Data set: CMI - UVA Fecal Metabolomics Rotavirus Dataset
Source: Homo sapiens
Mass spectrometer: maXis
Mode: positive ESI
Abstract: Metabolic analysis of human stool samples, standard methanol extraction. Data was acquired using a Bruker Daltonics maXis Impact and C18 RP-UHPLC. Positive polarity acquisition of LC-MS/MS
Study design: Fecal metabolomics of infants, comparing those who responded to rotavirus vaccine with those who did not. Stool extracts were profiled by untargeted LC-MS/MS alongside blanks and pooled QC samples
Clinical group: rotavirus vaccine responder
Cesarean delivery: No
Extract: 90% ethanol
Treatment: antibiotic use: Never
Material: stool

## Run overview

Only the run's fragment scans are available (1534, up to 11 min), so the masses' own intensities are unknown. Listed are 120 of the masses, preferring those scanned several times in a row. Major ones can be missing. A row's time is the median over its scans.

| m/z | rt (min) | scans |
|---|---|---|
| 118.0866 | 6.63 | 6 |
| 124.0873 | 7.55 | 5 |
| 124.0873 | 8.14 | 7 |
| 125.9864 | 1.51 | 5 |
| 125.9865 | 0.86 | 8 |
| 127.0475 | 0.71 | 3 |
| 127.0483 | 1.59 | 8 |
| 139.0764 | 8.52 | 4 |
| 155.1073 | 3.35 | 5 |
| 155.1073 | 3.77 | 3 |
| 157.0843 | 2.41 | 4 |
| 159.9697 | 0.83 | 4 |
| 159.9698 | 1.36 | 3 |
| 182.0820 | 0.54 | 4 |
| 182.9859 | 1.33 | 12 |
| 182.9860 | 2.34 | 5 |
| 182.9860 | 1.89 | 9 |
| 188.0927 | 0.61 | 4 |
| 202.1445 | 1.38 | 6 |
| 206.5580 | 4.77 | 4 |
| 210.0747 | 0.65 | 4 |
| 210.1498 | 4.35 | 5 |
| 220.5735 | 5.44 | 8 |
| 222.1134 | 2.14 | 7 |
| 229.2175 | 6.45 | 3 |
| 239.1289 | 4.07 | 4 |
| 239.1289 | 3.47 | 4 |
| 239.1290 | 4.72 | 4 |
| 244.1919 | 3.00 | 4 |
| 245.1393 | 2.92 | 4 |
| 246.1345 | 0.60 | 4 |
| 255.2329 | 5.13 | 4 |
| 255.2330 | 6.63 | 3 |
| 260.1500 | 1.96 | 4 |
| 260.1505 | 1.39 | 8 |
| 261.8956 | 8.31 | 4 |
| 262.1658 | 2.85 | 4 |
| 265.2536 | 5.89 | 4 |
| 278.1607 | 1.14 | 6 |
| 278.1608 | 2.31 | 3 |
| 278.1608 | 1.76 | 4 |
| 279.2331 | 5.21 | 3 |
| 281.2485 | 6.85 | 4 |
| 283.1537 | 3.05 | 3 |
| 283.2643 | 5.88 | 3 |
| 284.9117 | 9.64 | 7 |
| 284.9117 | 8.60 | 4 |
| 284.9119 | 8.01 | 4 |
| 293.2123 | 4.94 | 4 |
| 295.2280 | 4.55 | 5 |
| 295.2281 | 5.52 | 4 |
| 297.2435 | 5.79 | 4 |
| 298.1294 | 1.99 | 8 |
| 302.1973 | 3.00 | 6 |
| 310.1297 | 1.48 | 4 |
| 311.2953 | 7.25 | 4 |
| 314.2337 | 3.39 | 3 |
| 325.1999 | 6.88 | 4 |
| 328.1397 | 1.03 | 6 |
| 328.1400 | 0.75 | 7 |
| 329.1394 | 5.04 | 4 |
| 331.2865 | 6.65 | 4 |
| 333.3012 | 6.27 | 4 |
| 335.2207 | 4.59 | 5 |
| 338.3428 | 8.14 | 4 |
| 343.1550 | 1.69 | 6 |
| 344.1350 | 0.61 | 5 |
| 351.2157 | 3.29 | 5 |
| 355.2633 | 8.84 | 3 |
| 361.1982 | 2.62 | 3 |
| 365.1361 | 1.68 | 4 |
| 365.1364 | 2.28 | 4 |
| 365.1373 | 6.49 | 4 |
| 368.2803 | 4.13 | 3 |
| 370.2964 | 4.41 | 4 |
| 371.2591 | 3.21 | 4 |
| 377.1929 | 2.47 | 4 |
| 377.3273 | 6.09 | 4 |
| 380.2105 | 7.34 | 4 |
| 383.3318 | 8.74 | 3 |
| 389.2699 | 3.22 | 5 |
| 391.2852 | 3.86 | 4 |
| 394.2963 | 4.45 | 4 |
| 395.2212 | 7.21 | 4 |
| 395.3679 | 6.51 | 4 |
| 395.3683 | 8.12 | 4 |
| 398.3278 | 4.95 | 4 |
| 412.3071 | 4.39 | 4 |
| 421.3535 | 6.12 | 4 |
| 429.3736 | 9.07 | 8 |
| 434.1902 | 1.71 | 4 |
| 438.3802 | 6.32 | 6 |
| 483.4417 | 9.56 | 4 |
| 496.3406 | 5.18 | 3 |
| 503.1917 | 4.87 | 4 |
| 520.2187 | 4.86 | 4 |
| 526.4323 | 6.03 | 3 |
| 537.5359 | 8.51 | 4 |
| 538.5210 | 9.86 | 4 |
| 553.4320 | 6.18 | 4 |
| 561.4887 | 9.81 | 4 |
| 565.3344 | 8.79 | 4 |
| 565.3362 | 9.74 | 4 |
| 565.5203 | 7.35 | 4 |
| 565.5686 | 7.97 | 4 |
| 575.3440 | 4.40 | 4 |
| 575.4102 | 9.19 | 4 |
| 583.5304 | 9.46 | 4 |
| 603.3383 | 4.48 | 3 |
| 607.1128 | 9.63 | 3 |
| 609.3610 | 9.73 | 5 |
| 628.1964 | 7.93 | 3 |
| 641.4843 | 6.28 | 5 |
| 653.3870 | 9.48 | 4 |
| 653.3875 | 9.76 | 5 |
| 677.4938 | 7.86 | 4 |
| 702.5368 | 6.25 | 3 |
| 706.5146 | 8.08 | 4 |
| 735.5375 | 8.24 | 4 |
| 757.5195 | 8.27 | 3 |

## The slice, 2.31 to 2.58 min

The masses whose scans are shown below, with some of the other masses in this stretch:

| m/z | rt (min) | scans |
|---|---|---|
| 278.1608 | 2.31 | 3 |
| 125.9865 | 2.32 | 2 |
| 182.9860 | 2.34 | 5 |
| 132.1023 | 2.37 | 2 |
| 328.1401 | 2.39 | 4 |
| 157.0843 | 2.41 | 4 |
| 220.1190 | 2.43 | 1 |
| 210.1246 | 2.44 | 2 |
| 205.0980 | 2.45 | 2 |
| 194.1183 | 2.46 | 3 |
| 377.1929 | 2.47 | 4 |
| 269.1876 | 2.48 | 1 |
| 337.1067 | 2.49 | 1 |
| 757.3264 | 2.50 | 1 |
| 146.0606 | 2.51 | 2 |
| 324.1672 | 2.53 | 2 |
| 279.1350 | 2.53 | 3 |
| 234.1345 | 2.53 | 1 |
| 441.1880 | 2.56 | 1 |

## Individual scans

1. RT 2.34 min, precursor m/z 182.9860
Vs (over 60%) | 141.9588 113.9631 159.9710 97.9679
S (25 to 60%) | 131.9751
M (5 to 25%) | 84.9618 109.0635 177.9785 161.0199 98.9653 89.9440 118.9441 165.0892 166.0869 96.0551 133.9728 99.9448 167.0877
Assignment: Reads as inorganic or metal-containing ion. Confidence 0.80.

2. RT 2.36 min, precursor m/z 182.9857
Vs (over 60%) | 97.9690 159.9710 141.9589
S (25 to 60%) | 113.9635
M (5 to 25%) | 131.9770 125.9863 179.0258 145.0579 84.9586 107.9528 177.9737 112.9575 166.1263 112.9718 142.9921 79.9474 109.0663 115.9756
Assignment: Reads as inorganic or metal-containing ion. Confidence 0.80.

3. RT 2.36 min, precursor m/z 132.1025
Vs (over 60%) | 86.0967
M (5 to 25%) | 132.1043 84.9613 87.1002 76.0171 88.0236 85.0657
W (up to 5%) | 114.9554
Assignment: Neutral losses: CH2O2 to 86.0967. Fragment formulas: 86.0967 C5H12N+, 85.0657 C5H9O+. [M+H]+ of C6H13NO2; a weak lead is Leucine, CC(C)CC(N)C(=O)O or something close to it. Confidence 0.59. Likely class: Carboxylic acids and derivatives.

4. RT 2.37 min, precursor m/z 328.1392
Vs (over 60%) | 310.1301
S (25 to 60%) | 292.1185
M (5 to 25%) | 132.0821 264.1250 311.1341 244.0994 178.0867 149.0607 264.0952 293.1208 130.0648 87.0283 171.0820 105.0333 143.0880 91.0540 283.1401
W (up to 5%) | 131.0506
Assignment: Composition C15H22NO7+; not identified further. Confidence 0.97.

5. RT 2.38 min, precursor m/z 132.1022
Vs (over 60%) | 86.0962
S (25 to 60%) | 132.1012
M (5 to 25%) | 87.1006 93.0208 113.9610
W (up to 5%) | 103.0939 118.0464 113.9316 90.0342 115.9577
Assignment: Neutral losses: CH2O2 to 86.0962. [M+H]+ of C6H13NO2; a weak lead is Leucine, CC(C)CC(N)C(=O)O or something close to it. Confidence 0.57. Likely class: Carboxylic acids and derivatives. This scan alone may not settle the call.

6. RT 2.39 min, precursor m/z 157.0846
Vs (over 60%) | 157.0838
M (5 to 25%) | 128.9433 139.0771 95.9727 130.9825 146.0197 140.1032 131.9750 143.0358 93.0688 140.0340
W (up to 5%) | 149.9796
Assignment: Neutral losses: CH2O2 + H2O to 93.0688.

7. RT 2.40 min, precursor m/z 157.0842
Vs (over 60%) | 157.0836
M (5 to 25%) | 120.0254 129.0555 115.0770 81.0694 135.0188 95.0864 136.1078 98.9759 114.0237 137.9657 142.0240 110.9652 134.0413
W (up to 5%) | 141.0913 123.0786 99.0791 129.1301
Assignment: Small ions: 81.0694 C6H9+.

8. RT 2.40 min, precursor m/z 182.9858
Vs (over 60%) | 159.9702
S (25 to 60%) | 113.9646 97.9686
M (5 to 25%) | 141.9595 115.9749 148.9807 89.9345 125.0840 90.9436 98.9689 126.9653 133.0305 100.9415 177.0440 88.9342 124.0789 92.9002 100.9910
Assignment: Reads as inorganic or metal-containing ion. Confidence 0.65.

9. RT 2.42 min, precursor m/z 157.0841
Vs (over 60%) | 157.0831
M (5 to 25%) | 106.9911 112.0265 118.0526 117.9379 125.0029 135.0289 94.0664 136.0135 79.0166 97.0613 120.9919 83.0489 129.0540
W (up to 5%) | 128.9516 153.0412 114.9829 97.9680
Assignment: Tentative composition C6H14NaO3+. This spectrum alone may not be enough to confirm it.

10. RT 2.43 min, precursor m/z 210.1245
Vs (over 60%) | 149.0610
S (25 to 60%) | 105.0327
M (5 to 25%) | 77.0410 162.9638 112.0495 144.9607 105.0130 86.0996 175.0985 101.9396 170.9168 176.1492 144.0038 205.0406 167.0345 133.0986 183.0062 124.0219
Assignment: Tentative composition C10H16N3O2+. This ion alone may not settle the call. Confidence 0.71.

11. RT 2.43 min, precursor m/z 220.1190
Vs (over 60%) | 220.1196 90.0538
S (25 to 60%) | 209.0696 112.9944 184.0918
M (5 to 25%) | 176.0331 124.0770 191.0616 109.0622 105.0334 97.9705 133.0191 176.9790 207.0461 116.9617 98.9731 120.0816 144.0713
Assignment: Composition C9H18NO5+; not identified further. This scan alone may not settle the call. Some main peaks are unassigned, so the spectrum may be mixed.

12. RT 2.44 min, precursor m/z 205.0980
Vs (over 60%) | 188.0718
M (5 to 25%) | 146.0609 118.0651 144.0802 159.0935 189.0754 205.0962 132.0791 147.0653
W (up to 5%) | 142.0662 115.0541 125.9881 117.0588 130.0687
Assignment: Neutral losses: NH3 to 188.0718. Likely Tryptophan, NC(Cc1c[nH]c2ccccc12)C(=O)O (C11H12N2O2, [M+H]+). Confidence 0.82. Likely class: Indoles and derivatives.
Candidates for C11H12N2O2 [M+H]+, with the chance of each: Tryptophan, NC(Cc1c[nH]c2ccccc12)C(=O)O: 0.82 | not listed: 0.18

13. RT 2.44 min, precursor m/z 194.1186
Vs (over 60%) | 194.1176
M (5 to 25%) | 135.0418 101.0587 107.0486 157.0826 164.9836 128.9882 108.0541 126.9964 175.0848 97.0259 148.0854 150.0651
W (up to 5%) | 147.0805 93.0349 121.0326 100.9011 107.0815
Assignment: Composition C11H16NO2+; not identified further. This scan alone may not settle the call.

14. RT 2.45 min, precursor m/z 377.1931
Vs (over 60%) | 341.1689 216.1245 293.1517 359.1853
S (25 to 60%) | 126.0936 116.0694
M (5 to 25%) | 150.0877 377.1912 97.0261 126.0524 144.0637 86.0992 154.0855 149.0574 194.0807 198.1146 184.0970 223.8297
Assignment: Tentative composition C16H29N2O8+. This scan alone may not settle the call.

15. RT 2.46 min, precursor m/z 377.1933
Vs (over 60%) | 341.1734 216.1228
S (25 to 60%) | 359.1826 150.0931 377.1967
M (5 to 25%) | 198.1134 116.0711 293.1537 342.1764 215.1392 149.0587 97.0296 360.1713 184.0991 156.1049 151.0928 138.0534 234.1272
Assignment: Neutral losses: H2O to 359.1826, C6H10O5 to 215.1392. Tentative composition C16H29N2O8+. This scan alone may not settle the call.

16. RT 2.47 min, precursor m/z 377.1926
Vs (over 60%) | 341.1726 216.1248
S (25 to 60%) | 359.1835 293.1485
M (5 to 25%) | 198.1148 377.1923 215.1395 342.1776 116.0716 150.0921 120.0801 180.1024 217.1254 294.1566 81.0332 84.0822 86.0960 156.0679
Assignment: Neutral losses: 2 H2O to 341.1726, C6H10O5 to 215.1395. Fragment formulas: 359.1835 C16H27N2O7+, 341.1726 C16H25N2O6+. Likely formula C16H28N2O8 ([M+H]+, ion C16H29N2O8+). Confidence 0.87. Likely class: Carboxylic acids and derivatives.
Candidates for C16H28N2O8 [M+H]+, with the chance of each: CC(C)C(NCC(=O)C(O)C(O)C(O)CO)C(=O)N1CCCC1C(=O)O (in silico): 0.09 | CC(C)C(NCC1(O)OC(CO)C(O)C1O)C(=O)N1CCCC1C(=O)O (in silico): 0.05 | not listed: 0.86

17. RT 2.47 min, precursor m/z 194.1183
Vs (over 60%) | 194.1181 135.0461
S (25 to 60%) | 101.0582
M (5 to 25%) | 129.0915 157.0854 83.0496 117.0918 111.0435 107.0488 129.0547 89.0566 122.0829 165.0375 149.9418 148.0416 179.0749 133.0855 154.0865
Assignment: Assigned product ions: 154.0865 C8H12NO2+, 129.0915 C7H13O2+, 117.0918 C6H13O2+, 111.0435 C6H7O2+, 107.0488 C7H7O+, 83.0496 C5H7O+. Likely formula C11H15NO2 ([M+H]+, ion C11H16NO2+).

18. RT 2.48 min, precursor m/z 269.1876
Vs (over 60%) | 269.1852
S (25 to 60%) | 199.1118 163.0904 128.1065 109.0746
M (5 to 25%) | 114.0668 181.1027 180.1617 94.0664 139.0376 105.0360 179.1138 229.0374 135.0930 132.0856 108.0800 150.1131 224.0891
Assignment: Small ions: 150.1131 C6H16NO3+.

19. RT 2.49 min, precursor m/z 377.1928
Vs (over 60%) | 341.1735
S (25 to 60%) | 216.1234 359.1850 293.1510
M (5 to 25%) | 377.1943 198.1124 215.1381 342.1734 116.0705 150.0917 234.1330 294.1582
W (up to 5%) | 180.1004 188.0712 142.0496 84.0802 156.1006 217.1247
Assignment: Likely formula C16H28N2O8 ([M+H]+, ion C16H29N2O8+).

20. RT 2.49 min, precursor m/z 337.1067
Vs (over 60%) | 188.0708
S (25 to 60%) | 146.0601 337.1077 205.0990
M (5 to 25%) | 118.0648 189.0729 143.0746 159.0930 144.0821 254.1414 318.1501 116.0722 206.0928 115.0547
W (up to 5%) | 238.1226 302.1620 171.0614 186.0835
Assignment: Small ions: 118.0648 C8H8N+, 115.0547 C9H7+.

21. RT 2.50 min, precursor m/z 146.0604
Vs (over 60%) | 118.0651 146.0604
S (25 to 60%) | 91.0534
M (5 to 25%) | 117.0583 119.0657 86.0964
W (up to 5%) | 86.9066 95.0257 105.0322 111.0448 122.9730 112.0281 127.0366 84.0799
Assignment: Neutral losses: CO to 118.0651. Composition C9H8NO+; not identified further. This scan alone may not settle the call. Confidence 0.97.

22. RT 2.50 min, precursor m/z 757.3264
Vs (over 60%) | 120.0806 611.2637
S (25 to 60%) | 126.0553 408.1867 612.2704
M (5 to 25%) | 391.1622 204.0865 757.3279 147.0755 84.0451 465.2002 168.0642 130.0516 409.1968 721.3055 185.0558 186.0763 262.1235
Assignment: Assigned ions: 612.2704 C30H38N5O9+, 408.1867 C17H30NO10+, 204.0865 C8H14NO5+, 126.0553 C6H8NO2+, 120.0806 C8H10N+, 84.0451 C4H6NO+. Likely formula C32H48N6O15 ([M+H]+, ion C32H49N6O15+). Confidence 0.94.

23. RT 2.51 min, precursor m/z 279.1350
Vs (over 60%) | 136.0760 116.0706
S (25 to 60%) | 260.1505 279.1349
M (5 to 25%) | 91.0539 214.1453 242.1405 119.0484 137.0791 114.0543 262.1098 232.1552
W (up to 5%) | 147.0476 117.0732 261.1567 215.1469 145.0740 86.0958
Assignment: Peaks explained: 136.0760 C8H10NO+, 116.0706 C5H10NO2+, 114.0543 C5H8NO2+, 91.0539 C7H7+. [M+H]+ of C14H18N2O4; a weak lead is tyrosyl-proline, NC(Cc1ccc(O)cc1)C(=O)N1CCCC1C(=O)O or something close to it. Confidence 0.58. Likely class: Carboxylic acids and derivatives.

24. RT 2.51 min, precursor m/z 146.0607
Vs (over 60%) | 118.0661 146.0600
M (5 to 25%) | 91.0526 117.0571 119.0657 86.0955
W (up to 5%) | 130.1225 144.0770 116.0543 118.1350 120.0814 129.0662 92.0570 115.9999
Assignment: Neutral losses: CO to 118.0661. Composition C9H8NO+; not identified further. This scan alone may not settle the call. Confidence 0.97.

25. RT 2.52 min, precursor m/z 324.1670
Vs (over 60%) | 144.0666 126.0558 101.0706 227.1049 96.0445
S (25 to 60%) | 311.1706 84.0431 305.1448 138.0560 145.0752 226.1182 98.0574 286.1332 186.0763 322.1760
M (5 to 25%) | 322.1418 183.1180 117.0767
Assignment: Tentative composition C14H22N5O4+. This spectrum alone may not be enough to confirm it. Confidence 0.55.
Candidates for C14H21N5O4 [M+H]+, with the chance of each: CC(NC(=O)C(Cc1cnc[nH]1)NC(=O)C1CCCN1)C(=O)O: 0.33 | not listed: 0.67

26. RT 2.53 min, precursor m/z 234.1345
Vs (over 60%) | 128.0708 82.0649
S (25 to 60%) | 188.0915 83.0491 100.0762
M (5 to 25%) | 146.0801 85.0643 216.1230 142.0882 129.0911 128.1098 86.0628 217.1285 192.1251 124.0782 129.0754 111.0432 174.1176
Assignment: Likely formula C10H19NO5 ([M+H]+, ion C10H20NO5+). Confidence 0.97. Likely class: Carboxylic acids and derivatives.

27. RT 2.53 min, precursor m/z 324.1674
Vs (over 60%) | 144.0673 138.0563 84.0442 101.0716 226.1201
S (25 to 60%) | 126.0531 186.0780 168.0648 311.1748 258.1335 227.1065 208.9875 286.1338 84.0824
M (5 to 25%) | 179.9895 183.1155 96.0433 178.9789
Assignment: Small ions: 101.0716 C4H9N2O+, 84.0442 C4H6NO+. Often a marker: 84.0442 (glutamate or glutamine fragment); isomers are possible.

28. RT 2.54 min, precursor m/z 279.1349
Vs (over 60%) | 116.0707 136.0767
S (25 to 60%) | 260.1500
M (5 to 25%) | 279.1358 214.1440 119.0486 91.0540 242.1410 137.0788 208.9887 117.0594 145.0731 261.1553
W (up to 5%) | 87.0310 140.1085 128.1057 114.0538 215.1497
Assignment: Fragment formulas: 136.0767 C8H10NO+, 119.0486 C8H7O+, 116.0707 C5H10NO2+, 91.0540 C7H7+. [M+H]+ of C14H18N2O4; a weak lead is tyrosyl-proline, NC(Cc1ccc(O)cc1)C(=O)N1CCCC1C(=O)O or something close to it. Confidence 0.57. Likely class: Carboxylic acids and derivatives.

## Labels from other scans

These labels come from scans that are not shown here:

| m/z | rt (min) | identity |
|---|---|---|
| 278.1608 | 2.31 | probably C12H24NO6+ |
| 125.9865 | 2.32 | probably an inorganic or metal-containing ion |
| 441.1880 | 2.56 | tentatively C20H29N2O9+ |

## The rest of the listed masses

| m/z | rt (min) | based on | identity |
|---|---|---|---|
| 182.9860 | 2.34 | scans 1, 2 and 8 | probably an inorganic or metal-containing ion |
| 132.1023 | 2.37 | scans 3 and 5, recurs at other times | tentatively Leucine or an isomer, C6H13NO2 [M+H]+ (perhaps background, or a peak's tail) |
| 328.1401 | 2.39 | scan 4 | C15H22NO7+ |
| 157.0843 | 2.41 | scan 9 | tentatively C6H14NaO3+ |
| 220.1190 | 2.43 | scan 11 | probably C9H18NO5+ (the spectrum may be mixed) |
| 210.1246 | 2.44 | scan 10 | tentatively C10H16N3O2+ |
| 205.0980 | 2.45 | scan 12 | likely Tryptophan, C11H12N2O2 [M+H]+ |
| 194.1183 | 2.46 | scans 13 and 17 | probably C11H15NO2 [M+H]+ |
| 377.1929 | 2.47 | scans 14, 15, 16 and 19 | probably C16H28N2O8 [M+H]+ |
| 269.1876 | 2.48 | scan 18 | unlabelled |
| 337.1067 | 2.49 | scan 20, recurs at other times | unlabelled (perhaps background, or a peak's tail) |
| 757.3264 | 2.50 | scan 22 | probably C32H48N6O15 [M+H]+ |
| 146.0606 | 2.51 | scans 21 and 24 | probably C9H8NO+ |
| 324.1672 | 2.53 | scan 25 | tentatively C14H22N5O4+ |
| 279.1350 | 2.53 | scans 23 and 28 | tentatively tyrosyl-proline or an isomer, C14H18N2O4 [M+H]+ |
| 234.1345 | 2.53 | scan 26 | probably C10H19NO5 [M+H]+ |